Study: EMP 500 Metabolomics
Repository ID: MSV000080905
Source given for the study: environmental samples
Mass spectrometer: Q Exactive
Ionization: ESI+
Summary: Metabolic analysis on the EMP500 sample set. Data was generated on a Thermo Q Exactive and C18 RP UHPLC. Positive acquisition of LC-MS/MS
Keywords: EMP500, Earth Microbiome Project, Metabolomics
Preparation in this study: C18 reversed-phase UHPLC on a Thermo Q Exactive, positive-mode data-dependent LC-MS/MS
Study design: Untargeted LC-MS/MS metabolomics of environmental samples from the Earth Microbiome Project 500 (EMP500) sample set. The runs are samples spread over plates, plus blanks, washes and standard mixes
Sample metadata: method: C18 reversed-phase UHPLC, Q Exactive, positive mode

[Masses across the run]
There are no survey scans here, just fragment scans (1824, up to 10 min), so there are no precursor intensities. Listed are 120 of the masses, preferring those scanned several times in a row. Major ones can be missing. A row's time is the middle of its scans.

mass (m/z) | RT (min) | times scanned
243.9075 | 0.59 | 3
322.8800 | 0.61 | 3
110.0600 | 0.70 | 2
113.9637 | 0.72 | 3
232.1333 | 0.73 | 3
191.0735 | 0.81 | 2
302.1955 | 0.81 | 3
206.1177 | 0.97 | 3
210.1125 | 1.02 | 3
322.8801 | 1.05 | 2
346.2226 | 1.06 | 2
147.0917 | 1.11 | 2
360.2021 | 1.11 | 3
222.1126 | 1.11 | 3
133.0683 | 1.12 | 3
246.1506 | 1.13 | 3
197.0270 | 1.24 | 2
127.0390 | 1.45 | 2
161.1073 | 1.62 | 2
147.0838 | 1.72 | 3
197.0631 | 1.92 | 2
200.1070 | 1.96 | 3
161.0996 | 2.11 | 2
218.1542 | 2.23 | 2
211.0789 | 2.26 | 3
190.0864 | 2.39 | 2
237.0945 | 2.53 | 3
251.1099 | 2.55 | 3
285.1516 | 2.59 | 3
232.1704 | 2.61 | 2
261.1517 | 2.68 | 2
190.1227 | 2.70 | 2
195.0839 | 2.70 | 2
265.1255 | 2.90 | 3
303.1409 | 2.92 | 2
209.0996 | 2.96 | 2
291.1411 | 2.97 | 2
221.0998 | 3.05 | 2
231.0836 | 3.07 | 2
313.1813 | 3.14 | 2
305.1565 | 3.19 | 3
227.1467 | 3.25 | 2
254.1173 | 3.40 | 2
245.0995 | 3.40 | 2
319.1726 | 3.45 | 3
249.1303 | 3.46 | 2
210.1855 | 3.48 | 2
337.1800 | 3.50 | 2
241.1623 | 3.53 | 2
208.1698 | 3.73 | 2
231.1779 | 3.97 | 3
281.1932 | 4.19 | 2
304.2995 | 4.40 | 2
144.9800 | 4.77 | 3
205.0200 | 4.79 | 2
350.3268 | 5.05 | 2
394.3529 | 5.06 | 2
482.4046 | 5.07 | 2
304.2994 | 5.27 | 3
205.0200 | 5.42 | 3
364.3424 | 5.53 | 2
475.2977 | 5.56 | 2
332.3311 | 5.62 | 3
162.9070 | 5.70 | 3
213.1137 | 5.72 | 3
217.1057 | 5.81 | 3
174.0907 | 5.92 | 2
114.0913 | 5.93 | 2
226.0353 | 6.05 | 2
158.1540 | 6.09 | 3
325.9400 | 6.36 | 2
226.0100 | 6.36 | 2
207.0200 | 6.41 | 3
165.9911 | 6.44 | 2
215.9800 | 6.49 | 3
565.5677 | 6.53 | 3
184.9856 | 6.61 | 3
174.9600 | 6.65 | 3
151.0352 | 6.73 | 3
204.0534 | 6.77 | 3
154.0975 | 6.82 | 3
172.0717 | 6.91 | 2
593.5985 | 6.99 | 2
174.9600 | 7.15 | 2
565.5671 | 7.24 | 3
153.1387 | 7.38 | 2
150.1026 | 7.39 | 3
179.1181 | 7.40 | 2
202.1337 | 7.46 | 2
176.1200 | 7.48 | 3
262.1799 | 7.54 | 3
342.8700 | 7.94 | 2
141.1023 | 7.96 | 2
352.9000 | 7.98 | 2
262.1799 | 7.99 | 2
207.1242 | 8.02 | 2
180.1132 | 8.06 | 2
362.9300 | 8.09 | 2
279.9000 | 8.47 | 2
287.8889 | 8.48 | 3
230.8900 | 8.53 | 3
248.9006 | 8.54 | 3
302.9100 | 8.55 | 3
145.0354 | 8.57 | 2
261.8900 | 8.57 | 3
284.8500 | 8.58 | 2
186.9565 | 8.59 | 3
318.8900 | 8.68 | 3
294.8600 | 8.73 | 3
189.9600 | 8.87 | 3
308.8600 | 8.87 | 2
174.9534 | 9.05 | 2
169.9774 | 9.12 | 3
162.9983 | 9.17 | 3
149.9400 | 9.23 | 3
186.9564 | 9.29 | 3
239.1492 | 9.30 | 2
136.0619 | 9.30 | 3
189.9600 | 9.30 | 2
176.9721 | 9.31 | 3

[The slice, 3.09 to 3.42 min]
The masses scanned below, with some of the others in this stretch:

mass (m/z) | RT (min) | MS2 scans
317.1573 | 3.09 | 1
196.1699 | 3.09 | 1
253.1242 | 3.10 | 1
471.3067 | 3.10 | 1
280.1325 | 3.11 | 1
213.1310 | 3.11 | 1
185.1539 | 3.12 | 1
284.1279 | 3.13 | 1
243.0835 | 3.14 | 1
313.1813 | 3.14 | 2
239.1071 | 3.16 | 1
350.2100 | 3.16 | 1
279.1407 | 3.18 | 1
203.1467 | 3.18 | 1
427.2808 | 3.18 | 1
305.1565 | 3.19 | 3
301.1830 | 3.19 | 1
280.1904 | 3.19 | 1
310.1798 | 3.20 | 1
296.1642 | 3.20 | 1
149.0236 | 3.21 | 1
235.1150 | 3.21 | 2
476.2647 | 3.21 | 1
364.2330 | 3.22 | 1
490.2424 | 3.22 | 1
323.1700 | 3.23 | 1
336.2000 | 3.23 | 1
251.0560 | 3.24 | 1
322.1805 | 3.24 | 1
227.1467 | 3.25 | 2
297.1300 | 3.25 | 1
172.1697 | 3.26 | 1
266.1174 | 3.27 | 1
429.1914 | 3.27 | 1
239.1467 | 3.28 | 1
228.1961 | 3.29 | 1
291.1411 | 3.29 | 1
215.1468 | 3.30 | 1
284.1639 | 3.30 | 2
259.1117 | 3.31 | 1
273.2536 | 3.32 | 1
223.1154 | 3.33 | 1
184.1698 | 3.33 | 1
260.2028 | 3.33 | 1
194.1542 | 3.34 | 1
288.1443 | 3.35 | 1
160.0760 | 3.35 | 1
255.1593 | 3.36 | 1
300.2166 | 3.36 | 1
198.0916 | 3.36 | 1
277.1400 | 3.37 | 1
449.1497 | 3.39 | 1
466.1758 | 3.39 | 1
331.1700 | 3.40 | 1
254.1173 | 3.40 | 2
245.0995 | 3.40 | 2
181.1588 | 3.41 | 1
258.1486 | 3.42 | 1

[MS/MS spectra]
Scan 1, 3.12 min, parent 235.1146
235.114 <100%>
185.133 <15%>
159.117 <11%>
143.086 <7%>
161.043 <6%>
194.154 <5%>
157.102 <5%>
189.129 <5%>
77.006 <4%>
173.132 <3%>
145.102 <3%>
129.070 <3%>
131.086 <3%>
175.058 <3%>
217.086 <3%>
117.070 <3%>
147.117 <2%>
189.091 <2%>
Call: Composition C14H19OS+; not identified further. This scan alone may not settle the call. Estimated probability 0.92.
Fragment ions:
  235.114 C14H19OS+ (precursor)
  185.133 C14H17+ loss of H2OS
  175.058 C11H11S+ loss of C3H8O
  173.132 C13H17+ loss of CH2OS
  161.043 C10H9S+ loss of C4H10O
  159.117 C12H15+ loss of C2H4OS
  157.102 C12H13+ loss of C2H6OS
  147.117 C11H15+ loss of C3H4OS
  145.102 C11H13+ loss of C3H6OS
  143.086 C11H11+ loss of C3H8OS
  131.086 C10H11+
  129.070 C10H9+
  117.070 C9H9+
  77.006 C2H5OS+

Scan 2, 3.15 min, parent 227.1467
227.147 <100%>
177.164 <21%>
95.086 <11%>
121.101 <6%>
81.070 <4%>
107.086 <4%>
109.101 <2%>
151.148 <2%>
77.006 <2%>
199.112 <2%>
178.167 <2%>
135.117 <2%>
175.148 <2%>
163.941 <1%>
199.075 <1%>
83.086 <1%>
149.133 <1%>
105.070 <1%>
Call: Likely formula C13H22OS ([M+H]+, ion C13H23OS+). Estimated probability 0.84.
Fragment ions:
  227.147 C13H23OS+ (precursor)
  177.164 C13H21+ loss of H2OS
  175.148 C13H19+
  151.148 C11H19+ loss of C2H4OS
  149.133 C11H17+ loss of C2H6OS
  135.117 C10H15+ loss of C3H8OS
  121.101 C9H13+
  109.101 C8H13+
  107.086 C8H11+
  105.070 C8H9+
  95.086 C7H11+
  83.086 C6H11+
  81.070 C6H9+
  77.006 C2H5OS+

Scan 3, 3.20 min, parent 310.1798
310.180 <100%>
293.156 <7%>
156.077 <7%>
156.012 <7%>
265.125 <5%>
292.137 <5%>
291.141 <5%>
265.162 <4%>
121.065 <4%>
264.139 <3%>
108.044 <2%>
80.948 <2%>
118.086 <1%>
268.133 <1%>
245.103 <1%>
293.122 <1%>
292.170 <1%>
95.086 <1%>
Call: Tentative composition C20H24NO2+.

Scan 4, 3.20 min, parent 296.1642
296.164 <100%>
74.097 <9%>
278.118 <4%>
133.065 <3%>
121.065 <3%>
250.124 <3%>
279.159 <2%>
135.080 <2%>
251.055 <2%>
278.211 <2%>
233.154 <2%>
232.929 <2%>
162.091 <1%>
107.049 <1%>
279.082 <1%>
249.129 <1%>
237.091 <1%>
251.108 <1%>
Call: Likely formula C19H21NO2 ([M+H]+, ion C19H22NO2+). Estimated probability 0.72.
Fragment ions:
  296.164 C19H22NO2+ (precursor)
  251.108 C17H15O2+ loss of C2H7N
  250.124 C17H16NO+ loss of C2H6O
  249.129 C18H17O+ loss of CH5NO
  237.091 C16H13O2+ loss of C3H9N
  162.091 C10H12NO+
  135.080 C9H11O+
  133.065 C9H9O+
  121.065 C8H9O+
  107.049 C7H7O+
  74.097 C4H12N+

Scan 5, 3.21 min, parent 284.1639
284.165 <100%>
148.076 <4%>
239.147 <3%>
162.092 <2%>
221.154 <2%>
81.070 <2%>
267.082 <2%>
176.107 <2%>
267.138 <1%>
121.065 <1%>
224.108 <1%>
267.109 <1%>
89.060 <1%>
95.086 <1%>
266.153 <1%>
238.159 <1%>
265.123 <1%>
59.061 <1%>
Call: Likely formula C18H21NO2 ([M+H]+, ion C18H22NO2+). Estimated probability 0.77.
Fragment ions:
  284.165 C18H22NO2+ (precursor)
  267.138 C18H19O2+ loss of NH3
  266.153 C18H20NO+ loss of H2O
  238.159 C17H20N+ loss of CH2O2
  224.108 C15H14NO+ loss of C3H8O
  176.107 C11H14NO+
  162.092 C10H12NO+
  148.076 C9H10NO+
  121.065 C8H9O+
  95.086 C7H11+
  81.070 C6H9+

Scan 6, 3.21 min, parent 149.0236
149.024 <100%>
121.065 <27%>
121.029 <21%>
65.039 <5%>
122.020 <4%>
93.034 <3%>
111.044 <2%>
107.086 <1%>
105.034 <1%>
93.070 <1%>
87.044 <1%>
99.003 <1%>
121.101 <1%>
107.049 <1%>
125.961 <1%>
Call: Composition C8H5O3+; not identified further. This scan alone may not settle the call.

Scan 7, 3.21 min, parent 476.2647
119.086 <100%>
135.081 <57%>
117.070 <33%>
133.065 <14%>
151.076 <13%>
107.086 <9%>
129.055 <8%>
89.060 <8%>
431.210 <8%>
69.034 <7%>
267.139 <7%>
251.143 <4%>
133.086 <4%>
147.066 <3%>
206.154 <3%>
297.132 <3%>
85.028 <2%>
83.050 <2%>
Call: Tentative composition C26H38NO7+. Estimated probability 0.61.
Fragment ions:
  267.139 C18H19O2+
  251.143 C18H19O+
  151.076 C9H11O2+
  135.081 C9H11O+
  133.065 C9H9O+
  129.055 C6H9O3+
  119.086 C9H11+
  117.070 C9H9+
  107.086 C8H11+
  69.034 C4H5O+

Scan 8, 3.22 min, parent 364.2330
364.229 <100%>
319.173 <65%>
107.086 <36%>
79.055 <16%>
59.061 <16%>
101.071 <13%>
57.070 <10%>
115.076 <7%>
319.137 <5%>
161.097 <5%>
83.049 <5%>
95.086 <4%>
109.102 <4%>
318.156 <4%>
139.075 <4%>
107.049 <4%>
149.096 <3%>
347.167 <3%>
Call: Small ions: 115.076 C6H11O2+, 109.102 C8H13+, 107.086 C8H11+, 107.049 C7H7O+, 101.071 C4H9N2O+, 95.086 C7H11+, 83.049 C5H7O+, 79.055 C6H7+, 59.061 C2H7N2+, 57.070 C4H9+. Formula: undetermined. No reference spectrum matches.

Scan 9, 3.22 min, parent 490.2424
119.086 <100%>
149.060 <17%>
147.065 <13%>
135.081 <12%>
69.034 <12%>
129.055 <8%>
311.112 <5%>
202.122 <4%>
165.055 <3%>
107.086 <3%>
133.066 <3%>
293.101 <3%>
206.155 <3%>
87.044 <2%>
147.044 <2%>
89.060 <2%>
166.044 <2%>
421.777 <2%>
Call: Small ions: 129.055 C6H9O3+, 119.086 C9H11+, 69.034 C4H5O+. Ranked ion formulas (unconfirmed): C26H36NO8+, score 0.32. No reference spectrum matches.

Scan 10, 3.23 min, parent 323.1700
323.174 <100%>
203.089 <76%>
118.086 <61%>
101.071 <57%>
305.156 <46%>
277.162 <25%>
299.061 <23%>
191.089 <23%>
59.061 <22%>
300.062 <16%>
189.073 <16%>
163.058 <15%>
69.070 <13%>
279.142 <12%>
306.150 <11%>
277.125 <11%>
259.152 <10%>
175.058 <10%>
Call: Small ions: 118.086 C5H12NO2+, 101.071 C4H9N2O+, 69.070 C5H9+, 59.061 C2H7N2+. Formula: undetermined. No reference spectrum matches.

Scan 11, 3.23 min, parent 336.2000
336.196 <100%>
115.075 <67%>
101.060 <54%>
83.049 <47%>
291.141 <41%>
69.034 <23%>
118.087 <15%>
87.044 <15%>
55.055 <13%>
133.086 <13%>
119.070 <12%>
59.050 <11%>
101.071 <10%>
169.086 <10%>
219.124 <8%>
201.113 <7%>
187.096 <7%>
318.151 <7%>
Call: Small ions: 119.070 C5H11O3+, 118.087 C5H12NO2+, 101.071 C4H9N2O+, 101.060 C5H9O2+, 87.044 C4H7O2+, 83.049 C5H7O+, 69.034 C4H5O+, 59.050 C3H7O+, 55.055 C4H7+. Ranked ion formulas (unconfirmed): C15H30NO7+, score 0.25; C19H30NO2S+, score 0.08. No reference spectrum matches.

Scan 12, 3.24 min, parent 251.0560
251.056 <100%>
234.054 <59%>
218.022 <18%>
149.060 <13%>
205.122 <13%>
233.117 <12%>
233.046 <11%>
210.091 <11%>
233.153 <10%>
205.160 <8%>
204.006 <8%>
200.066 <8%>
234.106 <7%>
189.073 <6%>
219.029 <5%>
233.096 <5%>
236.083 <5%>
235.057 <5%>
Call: Precursor loses H2O to 233.046. Ranked ion formulas (unconfirmed): C12H11O6+, score 0.80; C13H15OS2+, score 0.19. If right, neutral C12H10O6, [M+H]+. Under C12H11O6+: assigned product ions: 233.046 C12H9O5+, 149.060 C9H9O2+. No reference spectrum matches.

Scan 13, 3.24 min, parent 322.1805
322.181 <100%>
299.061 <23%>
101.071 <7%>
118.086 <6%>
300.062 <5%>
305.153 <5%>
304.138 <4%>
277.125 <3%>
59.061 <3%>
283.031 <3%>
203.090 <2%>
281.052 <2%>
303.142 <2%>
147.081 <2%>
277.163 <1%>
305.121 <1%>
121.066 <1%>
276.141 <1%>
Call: Precursor loses NH3 to 305.153. Small ions: 121.066 C8H9O+, 118.086 C5H12NO2+, 101.071 C4H9N2O+, 59.061 C2H7N2+. Formula: undetermined. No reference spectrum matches.

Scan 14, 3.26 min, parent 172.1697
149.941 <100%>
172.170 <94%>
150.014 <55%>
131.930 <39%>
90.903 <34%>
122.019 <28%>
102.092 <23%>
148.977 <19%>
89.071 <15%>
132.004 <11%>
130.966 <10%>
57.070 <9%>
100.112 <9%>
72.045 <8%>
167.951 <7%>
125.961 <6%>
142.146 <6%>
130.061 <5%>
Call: Likely formula C10H21NO ([M+H]+, ion C10H22NO+). Some main peaks are unassigned, so the spectrum may be mixed.

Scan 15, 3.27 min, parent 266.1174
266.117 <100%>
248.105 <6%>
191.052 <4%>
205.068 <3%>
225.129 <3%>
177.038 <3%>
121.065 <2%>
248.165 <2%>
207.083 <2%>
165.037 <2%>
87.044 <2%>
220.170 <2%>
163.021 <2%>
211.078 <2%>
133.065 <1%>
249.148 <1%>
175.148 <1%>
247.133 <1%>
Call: Tentative composition C17H16NO2+. The call may need more than this one scan.

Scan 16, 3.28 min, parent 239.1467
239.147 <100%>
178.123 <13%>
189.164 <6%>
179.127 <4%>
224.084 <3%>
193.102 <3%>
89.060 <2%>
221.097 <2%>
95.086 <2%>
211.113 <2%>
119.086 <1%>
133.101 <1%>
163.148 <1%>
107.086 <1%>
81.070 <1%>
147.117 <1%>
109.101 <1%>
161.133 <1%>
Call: Likely formula C13H19NO3 ([M+H]+, ion C13H20NO3+). The selected precursor is its M+1 isotope peak. Estimated probability 0.76.

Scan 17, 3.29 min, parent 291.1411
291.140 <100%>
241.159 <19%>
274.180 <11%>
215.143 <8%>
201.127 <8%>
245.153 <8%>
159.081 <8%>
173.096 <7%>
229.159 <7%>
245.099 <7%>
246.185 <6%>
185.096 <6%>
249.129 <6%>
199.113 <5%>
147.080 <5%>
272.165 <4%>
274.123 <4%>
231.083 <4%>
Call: Precursor loses C2H6O to 245.099. Formula: undetermined. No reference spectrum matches.

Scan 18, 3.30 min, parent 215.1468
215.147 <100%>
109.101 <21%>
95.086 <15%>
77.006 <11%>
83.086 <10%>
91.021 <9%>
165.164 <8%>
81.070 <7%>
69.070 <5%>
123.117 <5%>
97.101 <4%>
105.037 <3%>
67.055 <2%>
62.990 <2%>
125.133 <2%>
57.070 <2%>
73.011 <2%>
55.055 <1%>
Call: Likely formula C12H22OS ([M+H]+, ion C12H23OS+). Estimated probability 0.91.
Fragment ions:
  215.147 C12H23OS+ (precursor)
  165.164 C12H21+ loss of H2OS
  125.133 C9H17+ loss of C3H6OS
  123.117 C9H15+ loss of C3H8OS
  109.101 C8H13+
  105.037 C4H9OS+
  97.101 C7H13+
  95.086 C7H11+
  91.021 C3H7OS+
  83.086 C6H11+
  81.070 C6H9+
  77.006 C2H5OS+
  73.011 C3H5S+
  69.070 C5H9+
  67.055 C5H7+
  62.990 CH3OS+
  57.070 C4H9+
  55.055 C4H7+

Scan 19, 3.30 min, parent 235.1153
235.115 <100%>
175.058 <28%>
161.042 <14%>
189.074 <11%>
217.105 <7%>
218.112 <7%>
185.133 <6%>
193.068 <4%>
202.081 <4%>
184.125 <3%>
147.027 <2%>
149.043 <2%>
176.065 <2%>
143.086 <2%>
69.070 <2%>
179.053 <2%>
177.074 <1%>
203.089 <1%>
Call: Composition C14H19OS+; not identified further. Estimated probability 0.99.
Fragment ions:
  235.115 C14H19OS+ (precursor)
  218.112 C14H18S+•
  217.105 C14H17S+ loss of H2O
  203.089 C13H15S+ loss of CH4O
  202.081 C13H14S+•
  193.068 C11H13OS+ loss of C3H6
  189.074 C12H13S+ loss of C2H6O
  185.133 C14H17+ loss of H2OS
  179.053 C10H11OS+ loss of C4H8
  177.074 C11H13S+ loss of C3H6O
  175.058 C11H11S+ loss of C3H8O
  161.042 C10H9S+ loss of C4H10O
  149.043 C9H9S+ loss of C5H10O
  147.027 C9H7S+ loss of C5H12O
  143.086 C11H11+ loss of C3H8OS
  69.070 C5H9+

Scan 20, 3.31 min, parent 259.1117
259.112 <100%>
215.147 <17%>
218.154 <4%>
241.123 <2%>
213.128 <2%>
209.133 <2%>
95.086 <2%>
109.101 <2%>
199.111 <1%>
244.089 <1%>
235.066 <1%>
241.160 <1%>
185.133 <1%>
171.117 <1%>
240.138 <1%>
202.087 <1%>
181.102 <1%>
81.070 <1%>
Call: Appears at about the same time as scan 18, and the two masses fit one molecule, C12H22OS, as [M+H]+ there and [M+2Na-H]+ here. Without that clue: Tentative composition C14H20NaOS+. This ion alone may not settle the call.

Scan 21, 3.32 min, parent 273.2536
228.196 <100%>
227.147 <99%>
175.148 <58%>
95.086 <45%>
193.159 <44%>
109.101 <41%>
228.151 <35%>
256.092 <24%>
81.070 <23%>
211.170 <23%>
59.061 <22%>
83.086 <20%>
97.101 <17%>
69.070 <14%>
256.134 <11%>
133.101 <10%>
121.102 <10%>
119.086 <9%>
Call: Tentative composition C15H33N2O2+. The call may need more than this one scan. Estimated probability 0.61.
Fragment ions:
  228.196 C13H26NO2+ loss of C2H7N
  133.101 C10H13+
  121.102 C9H13+
  119.086 C9H11+
  109.101 C8H13+
  97.101 C7H13+
  95.086 C7H11+
  83.086 C6H11+
  81.070 C6H9+
  69.070 C5H9+
  59.061 C2H7N2+

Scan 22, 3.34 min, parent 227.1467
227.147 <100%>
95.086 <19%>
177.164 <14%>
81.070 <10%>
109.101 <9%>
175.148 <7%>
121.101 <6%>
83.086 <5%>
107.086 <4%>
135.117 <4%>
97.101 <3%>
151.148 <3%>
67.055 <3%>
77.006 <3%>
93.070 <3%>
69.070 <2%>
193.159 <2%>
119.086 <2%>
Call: Likely formula C13H22OS ([M+H]+, ion C13H23OS+). This scan alone may not settle the call. Estimated probability 0.82.
Fragment ions:
  227.147 C13H23OS+ (precursor)
  193.159 C13H21O+ loss of H2S
  177.164 C13H21+ loss of H2OS
  175.148 C13H19+
  151.148 C11H19+ loss of C2H4OS
  135.117 C10H15+ loss of C3H8OS
  121.101 C9H13+
  119.086 C9H11+
  109.101 C8H13+
  107.086 C8H11+
  97.101 C7H13+
  95.086 C7H11+
  93.070 C7H9+
  83.086 C6H11+
  81.070 C6H9+
  77.006 C2H5OS+
  69.070 C5H9+
  67.055 C5H7+

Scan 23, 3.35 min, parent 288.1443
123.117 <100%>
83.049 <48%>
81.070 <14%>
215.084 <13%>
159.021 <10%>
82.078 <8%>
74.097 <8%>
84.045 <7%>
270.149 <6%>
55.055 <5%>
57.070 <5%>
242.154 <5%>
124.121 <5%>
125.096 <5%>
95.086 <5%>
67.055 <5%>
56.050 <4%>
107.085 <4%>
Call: Ranked ion formulas (unconfirmed): C13H22NO6+, score 0.55. Under C13H22NO6+: peaks explained: 125.096 C8H13O+, 123.117 C9H15+, 95.086 C7H11+, 84.045 C4H6NO+, 83.049 C5H7O+, 81.070 C6H9+, 74.097 C4H12N+, 67.055 C5H7+, 57.070 C4H9+, 56.050 C3H6N+, 55.055 C4H7+. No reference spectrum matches.

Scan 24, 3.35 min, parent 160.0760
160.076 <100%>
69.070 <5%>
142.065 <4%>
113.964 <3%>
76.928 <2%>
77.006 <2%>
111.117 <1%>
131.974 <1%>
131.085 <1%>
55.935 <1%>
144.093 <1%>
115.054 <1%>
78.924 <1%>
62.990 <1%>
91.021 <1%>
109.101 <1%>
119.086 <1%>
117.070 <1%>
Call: Likely formula C10H9NO ([M+H]+, ion C10H10NO+).

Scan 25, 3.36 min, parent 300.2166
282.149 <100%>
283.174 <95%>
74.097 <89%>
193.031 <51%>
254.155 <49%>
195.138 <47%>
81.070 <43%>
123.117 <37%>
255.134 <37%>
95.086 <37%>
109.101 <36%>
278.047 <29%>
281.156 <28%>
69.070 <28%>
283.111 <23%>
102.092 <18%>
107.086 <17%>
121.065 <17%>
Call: Composition C16H30NO4+; not identified further. This scan alone may not settle the call.

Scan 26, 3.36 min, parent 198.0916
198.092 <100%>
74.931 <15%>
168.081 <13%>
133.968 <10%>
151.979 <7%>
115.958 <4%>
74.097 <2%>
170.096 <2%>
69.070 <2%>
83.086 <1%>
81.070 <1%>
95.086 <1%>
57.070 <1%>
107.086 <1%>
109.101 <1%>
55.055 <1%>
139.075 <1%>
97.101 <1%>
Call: Likely calcium adduct ion: CaC7H16N3O+. Estimated probability 0.53.

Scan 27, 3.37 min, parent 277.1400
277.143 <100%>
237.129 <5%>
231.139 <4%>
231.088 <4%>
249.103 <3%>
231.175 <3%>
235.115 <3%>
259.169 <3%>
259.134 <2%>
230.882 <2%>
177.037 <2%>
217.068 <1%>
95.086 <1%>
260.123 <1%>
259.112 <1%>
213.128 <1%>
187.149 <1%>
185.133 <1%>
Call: Tentative composition C14H22NaO4+. This scan alone may not settle the call.

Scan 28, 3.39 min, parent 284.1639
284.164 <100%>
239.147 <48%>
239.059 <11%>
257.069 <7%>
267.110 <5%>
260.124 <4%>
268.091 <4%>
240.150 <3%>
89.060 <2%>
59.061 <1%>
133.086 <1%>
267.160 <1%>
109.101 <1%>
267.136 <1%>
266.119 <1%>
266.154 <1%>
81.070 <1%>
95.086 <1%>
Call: Tentative composition C18H22NO2+. This scan alone may not settle the call.

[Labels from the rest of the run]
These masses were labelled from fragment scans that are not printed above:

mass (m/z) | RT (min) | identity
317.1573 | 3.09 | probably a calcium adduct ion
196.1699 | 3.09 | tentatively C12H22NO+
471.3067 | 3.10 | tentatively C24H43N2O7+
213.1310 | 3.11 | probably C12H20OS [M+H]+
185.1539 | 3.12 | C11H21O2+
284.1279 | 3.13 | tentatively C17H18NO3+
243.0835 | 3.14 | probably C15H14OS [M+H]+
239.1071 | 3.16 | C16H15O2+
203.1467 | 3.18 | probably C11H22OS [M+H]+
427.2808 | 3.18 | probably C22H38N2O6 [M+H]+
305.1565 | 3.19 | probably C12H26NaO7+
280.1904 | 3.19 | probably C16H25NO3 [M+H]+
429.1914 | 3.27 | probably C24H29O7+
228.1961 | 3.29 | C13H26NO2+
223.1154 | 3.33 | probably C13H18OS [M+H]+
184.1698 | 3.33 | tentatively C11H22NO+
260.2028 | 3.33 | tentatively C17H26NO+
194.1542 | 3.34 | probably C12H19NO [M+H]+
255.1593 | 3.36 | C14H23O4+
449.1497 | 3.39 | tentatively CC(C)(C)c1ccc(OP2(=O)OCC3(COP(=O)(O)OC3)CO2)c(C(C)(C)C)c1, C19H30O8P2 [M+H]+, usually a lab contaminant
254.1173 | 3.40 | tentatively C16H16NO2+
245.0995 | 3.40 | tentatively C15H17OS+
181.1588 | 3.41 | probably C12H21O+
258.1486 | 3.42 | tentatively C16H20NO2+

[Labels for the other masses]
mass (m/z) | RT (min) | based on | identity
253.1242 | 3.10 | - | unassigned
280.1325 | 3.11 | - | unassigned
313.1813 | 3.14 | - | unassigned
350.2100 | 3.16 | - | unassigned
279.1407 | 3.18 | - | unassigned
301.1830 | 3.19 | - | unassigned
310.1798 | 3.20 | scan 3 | tentatively C20H24NO2+
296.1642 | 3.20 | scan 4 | probably C19H21NO2 [M+H]+
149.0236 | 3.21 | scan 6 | probably C8H5O3+
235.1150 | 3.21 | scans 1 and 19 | probably C14H19OS+
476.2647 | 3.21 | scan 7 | tentatively C26H38NO7+
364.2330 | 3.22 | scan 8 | unassigned
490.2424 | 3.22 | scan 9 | unassigned
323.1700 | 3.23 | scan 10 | unassigned
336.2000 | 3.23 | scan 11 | unassigned
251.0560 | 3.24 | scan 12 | unassigned
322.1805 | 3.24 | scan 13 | unassigned
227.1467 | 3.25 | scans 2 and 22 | probably C13H22OS [M+H]+
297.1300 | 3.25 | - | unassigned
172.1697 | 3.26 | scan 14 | probably C10H21NO [M+H]+ (the spectrum may be mixed)
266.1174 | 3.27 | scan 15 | tentatively C17H16NO2+
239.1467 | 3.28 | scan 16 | perhaps an isotope peak of C13H20NO3+
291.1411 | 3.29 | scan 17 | unassigned
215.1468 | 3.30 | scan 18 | probably C12H22OS [M+H]+
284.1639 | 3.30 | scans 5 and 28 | probably C18H21NO2 [M+H]+
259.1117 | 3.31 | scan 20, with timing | tentatively C14H20NaOS+, though it may just be [M+2Na-H]+ of the molecule that gives 215.1468 (C12H22OS)
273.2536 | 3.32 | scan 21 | tentatively C15H33N2O2+
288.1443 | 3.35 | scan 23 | unassigned
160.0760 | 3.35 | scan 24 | probably C10H9NO [M+H]+
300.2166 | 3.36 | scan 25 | probably C16H30NO4+
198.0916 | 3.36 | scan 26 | probably a calcium adduct ion
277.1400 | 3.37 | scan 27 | tentatively C14H22NaO4+
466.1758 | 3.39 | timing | probably [M+NH4]+ of the molecule that gives 449.1497 (C19H30O8P2), usually a lab contaminant
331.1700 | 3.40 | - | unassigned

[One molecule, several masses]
- At 3.39 min, 2 masses probably come from one molecule, tentatively CC(C)(C)c1ccc(OP2(=O)OCC3(COP(=O)(O)OC3)CO2)c(C(C)(C)C)c1 (C19H30O8P2), usually a lab contaminant: 449.1497 [M+H]+ and 466.1758 [M+NH4]+.